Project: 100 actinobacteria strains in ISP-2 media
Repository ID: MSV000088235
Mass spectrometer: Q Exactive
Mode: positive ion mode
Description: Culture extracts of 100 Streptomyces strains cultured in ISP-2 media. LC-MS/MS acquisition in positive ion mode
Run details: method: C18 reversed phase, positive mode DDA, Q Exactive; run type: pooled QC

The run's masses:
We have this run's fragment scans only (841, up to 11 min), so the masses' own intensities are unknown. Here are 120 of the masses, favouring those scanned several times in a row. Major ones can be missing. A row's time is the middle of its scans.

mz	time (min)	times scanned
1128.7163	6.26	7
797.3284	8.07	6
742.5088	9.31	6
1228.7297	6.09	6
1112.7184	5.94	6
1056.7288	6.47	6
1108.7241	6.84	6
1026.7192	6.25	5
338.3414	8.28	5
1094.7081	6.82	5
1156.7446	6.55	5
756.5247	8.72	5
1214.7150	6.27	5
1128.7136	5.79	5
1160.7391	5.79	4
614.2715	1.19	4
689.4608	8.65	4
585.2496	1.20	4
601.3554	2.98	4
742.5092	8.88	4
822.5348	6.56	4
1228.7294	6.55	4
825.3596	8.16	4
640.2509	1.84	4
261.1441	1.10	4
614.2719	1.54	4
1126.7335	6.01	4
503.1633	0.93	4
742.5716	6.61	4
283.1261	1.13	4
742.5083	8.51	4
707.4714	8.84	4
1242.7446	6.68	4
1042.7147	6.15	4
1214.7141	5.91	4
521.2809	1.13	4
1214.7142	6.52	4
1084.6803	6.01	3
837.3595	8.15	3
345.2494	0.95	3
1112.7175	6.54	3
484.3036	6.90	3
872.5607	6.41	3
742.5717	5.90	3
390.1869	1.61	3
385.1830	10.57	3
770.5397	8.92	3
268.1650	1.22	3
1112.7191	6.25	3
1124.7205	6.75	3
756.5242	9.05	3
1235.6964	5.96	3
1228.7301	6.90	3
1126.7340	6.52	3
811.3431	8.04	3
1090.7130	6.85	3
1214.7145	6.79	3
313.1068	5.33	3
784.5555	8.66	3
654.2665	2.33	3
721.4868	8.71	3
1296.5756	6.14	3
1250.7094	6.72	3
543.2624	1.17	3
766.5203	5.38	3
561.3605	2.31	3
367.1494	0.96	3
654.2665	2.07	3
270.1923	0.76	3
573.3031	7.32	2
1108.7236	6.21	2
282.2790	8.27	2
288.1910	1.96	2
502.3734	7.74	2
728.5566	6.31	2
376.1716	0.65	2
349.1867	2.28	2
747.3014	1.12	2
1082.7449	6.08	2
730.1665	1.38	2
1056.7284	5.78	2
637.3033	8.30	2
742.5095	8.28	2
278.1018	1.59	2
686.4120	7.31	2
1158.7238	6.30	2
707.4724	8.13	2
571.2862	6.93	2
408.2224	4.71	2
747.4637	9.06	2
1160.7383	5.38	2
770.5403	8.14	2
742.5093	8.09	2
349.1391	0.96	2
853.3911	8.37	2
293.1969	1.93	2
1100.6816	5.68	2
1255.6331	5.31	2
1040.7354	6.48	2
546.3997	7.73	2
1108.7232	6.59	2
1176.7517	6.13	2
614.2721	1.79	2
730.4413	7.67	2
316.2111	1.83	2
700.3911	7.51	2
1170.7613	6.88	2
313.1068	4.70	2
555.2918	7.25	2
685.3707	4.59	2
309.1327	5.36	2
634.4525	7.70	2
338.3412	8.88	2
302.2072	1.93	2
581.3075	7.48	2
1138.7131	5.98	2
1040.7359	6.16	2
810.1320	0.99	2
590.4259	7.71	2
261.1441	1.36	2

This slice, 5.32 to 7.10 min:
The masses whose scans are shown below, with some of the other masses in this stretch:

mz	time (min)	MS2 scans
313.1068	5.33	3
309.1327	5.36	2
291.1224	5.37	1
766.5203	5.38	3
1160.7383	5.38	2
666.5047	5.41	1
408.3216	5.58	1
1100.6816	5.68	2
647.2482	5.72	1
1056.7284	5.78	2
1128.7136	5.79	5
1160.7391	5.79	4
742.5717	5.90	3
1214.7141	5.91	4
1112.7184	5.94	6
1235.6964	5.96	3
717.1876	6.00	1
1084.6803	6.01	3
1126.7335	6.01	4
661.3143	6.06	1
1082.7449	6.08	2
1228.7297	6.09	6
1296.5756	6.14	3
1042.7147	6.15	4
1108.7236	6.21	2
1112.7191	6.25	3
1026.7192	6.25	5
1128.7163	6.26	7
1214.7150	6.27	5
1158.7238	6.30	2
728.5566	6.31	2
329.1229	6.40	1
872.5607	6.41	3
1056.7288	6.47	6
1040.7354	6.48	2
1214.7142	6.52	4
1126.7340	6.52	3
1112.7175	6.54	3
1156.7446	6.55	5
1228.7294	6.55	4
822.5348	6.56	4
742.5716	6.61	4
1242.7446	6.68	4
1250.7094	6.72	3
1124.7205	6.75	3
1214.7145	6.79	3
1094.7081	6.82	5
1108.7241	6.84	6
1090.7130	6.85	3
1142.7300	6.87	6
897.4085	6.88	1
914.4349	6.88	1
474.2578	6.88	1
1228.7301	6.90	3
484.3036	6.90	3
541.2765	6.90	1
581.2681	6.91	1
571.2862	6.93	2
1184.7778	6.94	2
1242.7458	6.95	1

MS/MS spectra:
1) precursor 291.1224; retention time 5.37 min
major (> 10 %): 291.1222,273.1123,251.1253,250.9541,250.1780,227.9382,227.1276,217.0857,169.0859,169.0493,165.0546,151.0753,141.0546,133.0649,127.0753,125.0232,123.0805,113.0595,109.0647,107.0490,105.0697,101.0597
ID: Ion formula C16H19O5+; adduct and structure open.
Assigned peaks:
101.0597 C5H9O2+
105.0697 C8H9+
107.0490 C7H7O+
109.0647 C7H9O+
113.0595 C6H9O2+
123.0805 C8H11O+
125.0232 C6H5O3+
127.0753 C7H11O2+
133.0649 C9H9O+
141.0546 C7H9O3+
151.0753 C9H11O2+
165.0546 C9H9O3+
169.0493 C8H9O4+
169.0859 C9H13O3+
217.0857 C13H13O3+ (loss of C3H6O2)
273.1123 C16H17O4+ (loss of H2O)
291.1222 precursor

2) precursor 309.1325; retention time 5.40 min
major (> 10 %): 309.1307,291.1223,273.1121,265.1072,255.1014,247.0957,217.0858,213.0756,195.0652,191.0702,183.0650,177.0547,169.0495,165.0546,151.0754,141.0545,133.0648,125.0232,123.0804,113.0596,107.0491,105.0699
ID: Best ion formula, uncertain: C16H21O6+.
Assigned peaks:
105.0699 C8H9+
107.0491 C7H7O+
113.0596 C6H9O2+
123.0804 C8H11O+
125.0232 C6H5O3+
133.0648 C9H9O+
141.0545 C7H9O3+
151.0754 C9H11O2+
165.0546 C9H9O3+
169.0495 C8H9O4+
177.0547 C10H9O3+
183.0650 C9H11O4+
191.0702 C11H11O3+
195.0652 C10H11O4+
213.0756 C10H13O5+ (loss of C6H8O)
217.0858 C13H13O3+ (loss of C3H8O3)
247.0957 C14H15O4+ (loss of C2H6O2)
255.1014 C16H15O3+ (loss of 3 H2O)
265.1072 C14H17O5+ (loss of C2H4O)
273.1121 C16H17O4+ (loss of 2 H2O)
291.1223 C16H19O5+ (loss of H2O)
309.1307 precursor

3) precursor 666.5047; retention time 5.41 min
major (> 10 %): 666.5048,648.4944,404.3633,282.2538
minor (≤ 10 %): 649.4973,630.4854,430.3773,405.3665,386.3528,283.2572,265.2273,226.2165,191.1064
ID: The ion is best explained as C37H68N3O7+.
Assigned peaks:
282.2538 C16H32N3O+
386.3528 C25H44N3+
404.3633 C25H46N3O+
630.4854 C37H64N3O5+ (loss of 2 H2O)
648.4944 C37H66N3O6+ (loss of H2O)
666.5048 precursor

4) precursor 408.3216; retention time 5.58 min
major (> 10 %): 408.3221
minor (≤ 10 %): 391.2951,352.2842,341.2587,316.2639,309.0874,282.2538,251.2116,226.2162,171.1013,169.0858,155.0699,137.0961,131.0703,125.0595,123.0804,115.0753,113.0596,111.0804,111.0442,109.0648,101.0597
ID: Ion formula C23H42N3O3+; adduct and structure open.
Assigned peaks:
101.0597 C5H9O2+
109.0648 C7H9O+
111.0442 C6H7O2+
111.0804 C7H11O+
113.0596 C6H9O2+
115.0753 C6H11O2+
123.0804 C8H11O+
125.0595 C7H9O2+
131.0703 C6H11O3+
137.0961 C9H13O+
155.0699 C8H11O3+
169.0858 C9H13O3+
171.1013 C9H15O3+
226.2162 C14H28NO+
251.2116 C15H27N2O+
282.2538 C16H32N3O+
316.2639 C21H34NO+ (loss of C2H8N2O2)
341.2587 C22H33N2O+
352.2842 C21H38NO3+ (loss of C2H4N2)
391.2951 C23H39N2O3+ (loss of NH3)
408.3221 precursor
Candidates for C23H41N3O3 [M+H]+, with the chance of each:
C=C(C1CCCCC1)C1CCC(C)(O)C2CC(O)C(O)(CCNC(=N)NC)C2C1: 13%
CNC(=N)NCCC1(O)CCC2C1CC(C1(C3CCCCC3)CO1)CCC2(C)O (in silico): 3%
not listed: 84%

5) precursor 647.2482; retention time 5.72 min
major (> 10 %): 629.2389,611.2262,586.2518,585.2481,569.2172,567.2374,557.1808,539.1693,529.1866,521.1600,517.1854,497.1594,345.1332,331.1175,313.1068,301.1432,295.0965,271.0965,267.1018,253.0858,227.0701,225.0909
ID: Likely formula C36H38O11 ([M+H]+, ion C36H39O11+).
Assigned peaks:
225.0909 C15H13O2+
227.0701 C14H11O3+
253.0858 C16H13O3+
267.1018 C17H15O3+
271.0965 C16H15O4+
295.0965 C18H15O4+
301.1432 C18H21O4+
313.1068 C18H17O5+
331.1175 C18H19O6+
345.1332 C19H21O6+
497.1594 C30H25O7+
517.1854 C30H29O8+
529.1866 C31H29O8+
557.1808 C32H29O9+ (loss of C4H10O2)
567.2374 C35H35O7+ (loss of CH4O4)
569.2172 C34H33O8+ (loss of C2H6O3)
585.2481 C35H37O8+ (loss of CH2O3)
611.2262 C36H35O9+ (loss of 2 H2O)
629.2389 C36H37O10+ (loss of H2O)

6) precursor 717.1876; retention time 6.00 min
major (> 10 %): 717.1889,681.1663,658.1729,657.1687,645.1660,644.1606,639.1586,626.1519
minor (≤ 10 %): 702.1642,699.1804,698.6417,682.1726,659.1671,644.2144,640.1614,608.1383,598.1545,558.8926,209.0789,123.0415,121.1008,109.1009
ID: Formula only (level 4): C30H30F2N8O9S, [M+H]+.
Assigned peaks:
626.1519 C29H26F2N5O7S+ (loss of CH5N3O2)
639.1586 C28H25F2N8O6S+ (loss of C2H6O3)
644.1606 C29H28F2N5O8S+ (loss of CH3N3O)
657.1687 C28H27F2N8O7S+ (loss of C2H4O2)
659.1671 C27H28FN8O9S+ (loss of C3H3F)
681.1663 C30H27F2N8O7S+ (loss of 2 H2O)
717.1889 precursor

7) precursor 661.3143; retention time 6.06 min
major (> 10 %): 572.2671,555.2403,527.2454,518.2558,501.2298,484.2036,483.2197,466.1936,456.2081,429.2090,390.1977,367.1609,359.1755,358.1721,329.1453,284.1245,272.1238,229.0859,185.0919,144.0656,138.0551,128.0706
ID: Likely formula C26H44N8O12 ([M+H]+, ion C26H45N8O12+). Likely class: Carboxylic acids and derivatives.
Assigned peaks:
128.0706 C6H10NO2+
138.0551 C7H8NO2+
144.0656 C6H10NO3+
185.0919 C8H13N2O3+
229.0859 C14H13O3+
272.1238 C11H18N3O5+
329.1453 C13H21N4O6+
358.1721 C14H24N5O6+
367.1609 C16H23N4O6+
429.2090 C17H29N6O7+
466.1936 C20H28N5O8+
483.2197 C20H31N6O8+
484.2036 C20H30N5O9+
501.2298 C20H33N6O9+
518.2558 C20H36N7O9+
527.2454 C22H35N6O9+
555.2403 C23H35N6O10+
572.2671 C23H38N7O10+ (loss of C3H7NO2)

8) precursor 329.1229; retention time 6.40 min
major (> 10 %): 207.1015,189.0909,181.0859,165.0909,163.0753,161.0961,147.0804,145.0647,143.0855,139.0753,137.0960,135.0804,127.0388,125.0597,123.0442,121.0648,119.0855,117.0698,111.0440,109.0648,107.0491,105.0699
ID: Likely formula C15H20O8 ([M+H]+, ion C15H21O8+).
Assigned peaks:
105.0699 C8H9+
107.0491 C7H7O+
109.0648 C7H9O+
111.0440 C6H7O2+
117.0698 C9H9+
119.0855 C9H11+
121.0648 C8H9O+
123.0442 C7H7O2+
125.0597 C7H9O2+
127.0388 C6H7O3+
135.0804 C9H11O+
137.0960 C9H13O+
139.0753 C8H11O2+
143.0855 C11H11+
145.0647 C10H9O+
147.0804 C10H11O+
161.0961 C11H13O+
163.0753 C10H11O2+
165.0909 C10H13O2+
181.0859 C10H13O3+
189.0909 C12H13O2+
207.1015 C12H15O3+

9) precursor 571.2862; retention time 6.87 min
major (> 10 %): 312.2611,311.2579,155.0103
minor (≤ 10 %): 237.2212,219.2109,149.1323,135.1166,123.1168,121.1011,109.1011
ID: A weak lead: LPI 16:1, C25H47O12P, [M+H]+.
Assigned peaks:
155.0103 C3H8O5P+
311.2579 C19H35O3+

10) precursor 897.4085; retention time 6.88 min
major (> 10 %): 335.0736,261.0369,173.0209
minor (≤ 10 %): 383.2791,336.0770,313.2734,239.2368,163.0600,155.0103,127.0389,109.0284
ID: Best ion formula, uncertain: C37H70O22P+.
Assigned peaks:
109.0284 C6H5O2+
173.0209 C3H10O6P+
261.0369 C6H14O9P+
313.2734 C19H37O3+
335.0736 C9H20O11P+
383.2791 C22H39O5+
Candidates for C37H69O22P [M+H]+, with the chance of each:
LPIM2(16:0/0:0), CCCCCCCCCCCCCCCC(=O)OCC(O)COP(=O)(O)OC1C(OC2OC(CO)C(O)C(O)C2O)C(O)C(O)C(O)C1OC1OC(CO)C(O)C(O)C1O: 37%
not listed: 63%

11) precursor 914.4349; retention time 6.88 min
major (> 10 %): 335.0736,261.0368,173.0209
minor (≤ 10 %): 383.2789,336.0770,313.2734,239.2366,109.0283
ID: Best ion formula, uncertain: C37H73NO22P+.
Assigned peaks:
173.0209 C3H10O6P+
261.0368 C6H14O9P+
313.2734 C19H37O3+
335.0736 C9H20O11P+
383.2789 C22H39O5+
Candidates for C37H69O22P [M+NH4]+, with the chance of each:
LPIM2(16:0/0:0), CCCCCCCCCCCCCCCC(=O)OCC(O)COP(=O)(O)OC1C(OC2OC(CO)C(O)C(O)C2O)C(O)C(O)C(O)C1OC1OC(CO)C(O)C(O)C1O: 19%
not listed: 81%

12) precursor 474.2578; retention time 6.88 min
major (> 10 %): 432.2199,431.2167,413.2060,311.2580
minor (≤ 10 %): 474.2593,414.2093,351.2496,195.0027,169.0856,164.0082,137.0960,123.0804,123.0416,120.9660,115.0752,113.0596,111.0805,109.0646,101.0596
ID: A weak lead: LPE 16:1, C21H42NO7P, [M+Na]+.
Assigned peaks:
123.0804 C8H11O+
164.0082 C2H8NNaO4P+
311.2580 C19H35O3+
413.2060 C19H35NaO6P+ (loss of C2H7NO)
431.2167 C19H37NaO7P+ (loss of C2H5N)
474.2593 precursor

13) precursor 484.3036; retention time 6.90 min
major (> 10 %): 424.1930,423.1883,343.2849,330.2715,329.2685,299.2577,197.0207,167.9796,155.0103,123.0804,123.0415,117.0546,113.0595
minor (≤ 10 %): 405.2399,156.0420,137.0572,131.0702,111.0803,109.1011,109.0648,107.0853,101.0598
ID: Best ion formula, uncertain: C22H47NO8P+.
Assigned peaks:
101.0598 C5H9O2+
107.0853 C8H11+
109.0648 C7H9O+
109.1011 C8H13+
111.0803 C7H11O+
113.0595 C6H9O2+
117.0546 C5H9O3+
123.0804 C8H11O+
131.0702 C6H11O3+
155.0103 C3H8O5P+
156.0420 C3H11NO4P+
197.0207 C5H10O6P+
299.2577 C18H35O3+
329.2685 C19H37O4+
343.2849 C20H39O4+
405.2399 C20H38O6P+

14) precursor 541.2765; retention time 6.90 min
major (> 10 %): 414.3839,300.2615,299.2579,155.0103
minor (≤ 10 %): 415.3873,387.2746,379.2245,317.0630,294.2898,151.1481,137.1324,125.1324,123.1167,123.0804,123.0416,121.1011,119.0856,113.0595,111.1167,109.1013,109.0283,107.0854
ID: Best ion formula, uncertain: C24H46O11P+. This ion alone may not settle the call.
Assigned peaks:
109.0283 C6H5O2+
109.1013 C8H13+
111.1167 C8H15+
119.0856 C9H11+
121.1011 C9H13+
123.0804 C8H11O+
123.1167 C9H15+
137.1324 C10H17+
155.0103 C3H8O5P+
299.2579 C18H35O3+
317.0630 C9H18O10P+
379.2245 C18H36O6P+
387.2746 C21H39O6+

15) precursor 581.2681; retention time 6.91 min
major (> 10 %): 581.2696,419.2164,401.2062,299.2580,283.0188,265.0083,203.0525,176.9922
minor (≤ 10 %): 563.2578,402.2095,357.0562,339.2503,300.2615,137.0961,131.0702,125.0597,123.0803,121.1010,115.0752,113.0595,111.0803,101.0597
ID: Probably LPI 15:0, C24H47O12P, as [M+Na]+.
Assigned peaks:
113.0595 C6H9O2+
123.0803 C8H11O+
176.9922 C3H7NaO5P+
203.0525 C6H12NaO6+
265.0083 C6H11NaO8P+
283.0188 C6H13NaO9P+
299.2580 C18H35O3+
339.2503 C18H36NaO4+
357.0562 C9H19NaO11P+
401.2062 C18H35NaO6P+
419.2164 C18H37NaO7P+
563.2578 C24H45NaO11P+ (loss of H2O)
581.2696 precursor

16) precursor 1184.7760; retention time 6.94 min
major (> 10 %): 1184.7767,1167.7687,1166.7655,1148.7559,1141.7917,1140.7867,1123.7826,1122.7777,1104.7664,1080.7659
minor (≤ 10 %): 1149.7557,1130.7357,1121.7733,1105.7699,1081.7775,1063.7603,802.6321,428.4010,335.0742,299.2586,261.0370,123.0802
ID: Mass differences fit H2O to 1166.7655, 2 H2O to 1148.7559, CO2 to 1140.7867.

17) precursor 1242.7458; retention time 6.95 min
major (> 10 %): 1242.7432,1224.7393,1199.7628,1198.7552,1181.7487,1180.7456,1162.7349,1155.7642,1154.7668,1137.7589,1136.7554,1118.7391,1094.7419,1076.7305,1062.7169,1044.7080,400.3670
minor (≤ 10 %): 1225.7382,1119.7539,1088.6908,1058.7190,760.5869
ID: Mass differences fit CO2 to 1198.7552.

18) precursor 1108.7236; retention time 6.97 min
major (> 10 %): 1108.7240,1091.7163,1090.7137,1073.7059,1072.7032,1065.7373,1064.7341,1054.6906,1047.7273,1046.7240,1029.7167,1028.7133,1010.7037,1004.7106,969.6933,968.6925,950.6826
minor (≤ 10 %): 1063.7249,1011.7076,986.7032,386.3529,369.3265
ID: Mass differences fit H2O to 1090.7137, 2 H2O to 1072.7032, CO2 to 1064.7341, 3 H2O to 1054.6906.

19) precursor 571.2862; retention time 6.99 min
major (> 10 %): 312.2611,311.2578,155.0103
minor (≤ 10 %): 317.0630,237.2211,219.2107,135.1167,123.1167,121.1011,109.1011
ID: A weak lead: LPI 16:1, C25H47O12P, [M+H]+.
Assigned peaks:
155.0103 C3H8O5P+
237.2211 C16H29O+
311.2578 C19H35O3+

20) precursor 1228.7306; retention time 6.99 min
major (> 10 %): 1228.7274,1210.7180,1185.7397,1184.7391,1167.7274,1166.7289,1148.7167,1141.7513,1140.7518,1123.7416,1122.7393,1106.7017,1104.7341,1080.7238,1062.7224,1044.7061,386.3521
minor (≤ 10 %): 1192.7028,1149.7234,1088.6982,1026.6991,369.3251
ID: Likely formula C62H105N3O21 ([M+H]+, ion C62H106N3O21+). Likely class: Carboxylic acids and derivatives.
Assigned peaks:
369.3251 C25H41N2+
386.3521 C25H44N3+
1026.6991 C58H96N3O12+
1088.6982 C59H98N3O15+
1122.7393 C60H104N3O16+
1140.7518 C60H106N3O17+ (loss of C2O4)
1166.7289 C61H104N3O18+ (loss of CH2O3)
1184.7391 C61H106N3O19+ (loss of CO2)
1210.7180 C62H104N3O20+ (loss of H2O)
1228.7274 precursor
Candidates for C62H105N3O21 [M+H]+, with the chance of each:
19-O-malonylniphimycin, CNC(=N)NCCCC=CCCCC(C)CC(C)C1OC(=O)C(C)C(O)C=CC(C)C(O)CC(O)C(C)C(O)CCC(C)C(O)CC2(O)OC(CC(OC(=O)CC(=O)O)CC(O)CC(O)C(C)C(O)C=CC=CC1C)CC(OC(=O)CC(=O)O)C2O: 16%
Niphimycin D, CN=C(N)NCCCC=CCCCC(C)CC(C)C1OC(=O)C(C)C(O)C=CC(C)C(O)CC(O)C(C)C(O)CCC(C)C(O)CC2(O)OC(CC(O)CC(OC(=O)CC(=O)O)CC(O)C(C)C(O)C=CC=CC1C)CC(OC(=O)CC(=O)O)C2O: 9%
Niphimycin E, CNC(=N)NCCCC=CCCCC(C)CC(C)C1OC(=O)C(C)C(O)C=CC(C)C(O)CC(O)C(C)C(O)CCC(C)C(OC(=O)CC(=O)O)CC2(O)OC(CC(OC(=O)CC(=O)O)CC(O)CC(O)C(C)C(O)C=CC=CC1C)CC(O)C2O: 4%
CNC(=N)NCCCC=CCCCC(C)CC(C)C1OC(=O)C(C)C(O)C=CC(C)C(O)CC(O)C(C)C(O)CCC(C)C(O)CC2(O)OC(CC(OC(=O)CC(=O)O)CC(O)CC(O)C(C)C(O)C=CC=CC1C)CC(O)C2OC(=O)CC(=O)O: 3%
not listed: 68%

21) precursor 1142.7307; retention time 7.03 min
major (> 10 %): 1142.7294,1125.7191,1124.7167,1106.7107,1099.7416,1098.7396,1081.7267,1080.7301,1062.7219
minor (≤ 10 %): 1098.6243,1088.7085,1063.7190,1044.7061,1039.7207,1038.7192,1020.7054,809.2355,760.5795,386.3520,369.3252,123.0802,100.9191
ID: Tentatively Niphimycin, CNC(=N)NCCCC=CCCCC(C)CC(C)C1OC(=O)C(C)C(O)C=CC(C)C(O)CC(O)C(C)C(O)CCC(C)C(O)CC2(O)OC(CC(OC(=O)CC(=O)O)CC(O)CC(O)C(C)C(O)C=CC=CC1C)CC(O)C2O or a related isomer (C59H103N3O18, [M+H]+). Likely class: Macrolides and analogues.
Assigned peaks:
386.3520 C25H44N3+
1038.7192 C56H100N3O14+
1062.7219 C58H100N3O14+ (loss of CH4O4)
1080.7301 C58H102N3O15+ (loss of CH2O3)
1088.7085 C57H102NO18+ (loss of C2H2N2)
1098.7396 C58H104N3O16+ (loss of CO2)
1106.7107 C59H100N3O16+ (loss of 2 H2O)
1124.7167 C59H102N3O17+ (loss of H2O)
1142.7294 precursor
Candidates for C59H103N3O18 [M+H]+, with the chance of each:
Niphimycin, CNC(=N)NCCCC=CCCCC(C)CC(C)C1OC(=O)C(C)C(O)C=CC(C)C(O)CC(O)C(C)C(O)CCC(C)C(O)CC2(O)OC(CC(OC(=O)CC(=O)O)CC(O)CC(O)C(C)C(O)C=CC=CC1C)CC(O)C2O: 25%
Scopafungin, CC(CCCC=CCCCN(C)C(=N)N)CC(C)C1OC(=O)C(C)C(O)C=CC(C)C(O)C(C)C(O)C(C)C(O)CCCC(O)CC2(O)OC(CC(OC(=O)CC(=O)O)CC(O)CC(O)C(C)C(O)C=CC=CC1C)CC(O)C2O: 21%
niphimycin C, CN=C(N)NCCCC=CCCCC(C)CC(C)C1OC(=O)C(C)C(O)C=CC(C)C(O)CC(O)C(C)C(O)CCC(C)C(O)CC2(O)OC(CC(O)CC(OC(=O)CC(=O)O)CC(O)C(C)C(O)C=CC=CC1C)CC(O)C2O: 11%
not listed: 43%

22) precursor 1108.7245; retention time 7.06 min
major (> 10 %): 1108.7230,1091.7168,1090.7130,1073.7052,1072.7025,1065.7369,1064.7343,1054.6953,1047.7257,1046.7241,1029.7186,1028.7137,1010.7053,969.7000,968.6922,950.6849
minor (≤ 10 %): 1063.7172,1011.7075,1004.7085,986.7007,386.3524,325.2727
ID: Mass differences fit H2O to 1090.7130, 2 H2O to 1072.7025, CO2 to 1064.7343, 3 H2O to 1054.6953.

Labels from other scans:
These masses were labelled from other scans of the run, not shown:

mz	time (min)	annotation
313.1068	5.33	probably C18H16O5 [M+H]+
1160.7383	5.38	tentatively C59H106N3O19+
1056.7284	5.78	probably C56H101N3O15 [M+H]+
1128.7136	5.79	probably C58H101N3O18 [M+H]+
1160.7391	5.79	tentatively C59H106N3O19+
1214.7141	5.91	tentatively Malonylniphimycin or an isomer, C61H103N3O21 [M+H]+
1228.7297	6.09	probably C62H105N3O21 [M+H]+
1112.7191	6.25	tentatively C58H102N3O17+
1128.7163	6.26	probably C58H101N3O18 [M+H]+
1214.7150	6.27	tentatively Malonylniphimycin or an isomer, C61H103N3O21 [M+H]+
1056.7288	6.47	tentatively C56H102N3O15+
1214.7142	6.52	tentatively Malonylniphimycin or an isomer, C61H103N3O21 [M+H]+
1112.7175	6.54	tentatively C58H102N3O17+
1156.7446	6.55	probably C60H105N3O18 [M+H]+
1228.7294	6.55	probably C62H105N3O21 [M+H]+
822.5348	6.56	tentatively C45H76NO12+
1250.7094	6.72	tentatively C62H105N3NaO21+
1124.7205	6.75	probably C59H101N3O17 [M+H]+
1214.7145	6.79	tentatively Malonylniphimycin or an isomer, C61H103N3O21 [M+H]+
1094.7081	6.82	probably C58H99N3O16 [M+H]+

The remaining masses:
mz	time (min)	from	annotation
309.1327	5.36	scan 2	tentatively C16H21O6+
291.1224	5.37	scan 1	C16H19O5+
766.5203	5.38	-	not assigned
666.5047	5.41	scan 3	C37H68N3O7+
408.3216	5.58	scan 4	C23H42N3O3+
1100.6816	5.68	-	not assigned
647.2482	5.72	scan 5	probably C36H38O11 [M+H]+
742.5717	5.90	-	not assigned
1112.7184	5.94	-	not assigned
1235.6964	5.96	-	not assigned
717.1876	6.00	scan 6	probably C30H30F2N8O9S [M+H]+
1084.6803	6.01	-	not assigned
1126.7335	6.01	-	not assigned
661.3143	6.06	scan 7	probably C26H44N8O12 [M+H]+
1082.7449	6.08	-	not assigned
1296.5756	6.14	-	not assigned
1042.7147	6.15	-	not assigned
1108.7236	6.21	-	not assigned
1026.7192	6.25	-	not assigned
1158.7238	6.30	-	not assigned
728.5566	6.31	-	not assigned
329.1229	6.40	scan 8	probably C15H20O8 [M+H]+
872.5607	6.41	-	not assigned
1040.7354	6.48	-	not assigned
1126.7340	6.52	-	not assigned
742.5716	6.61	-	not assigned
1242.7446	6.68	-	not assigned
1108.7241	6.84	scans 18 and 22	not assigned
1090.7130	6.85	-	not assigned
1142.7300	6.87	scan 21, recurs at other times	tentatively Niphimycin or an isomer, C59H103N3O18 [M+H]+ (perhaps background, or a peak's tail)
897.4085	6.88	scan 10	tentatively C37H70O22P+
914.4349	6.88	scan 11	tentatively C37H73NO22P+
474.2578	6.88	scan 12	tentatively LPE 16:1, C21H42NO7P [M+Na]+
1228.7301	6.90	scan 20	probably C62H105N3O21 [M+H]+
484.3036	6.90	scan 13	tentatively C22H47NO8P+
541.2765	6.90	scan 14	tentatively C24H46O11P+
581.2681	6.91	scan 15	likely LPI 15:0, C24H47O12P [M+Na]+
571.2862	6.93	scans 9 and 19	tentatively LPI 16:1, C25H47O12P [M+H]+
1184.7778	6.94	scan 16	not assigned
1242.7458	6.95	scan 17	not assigned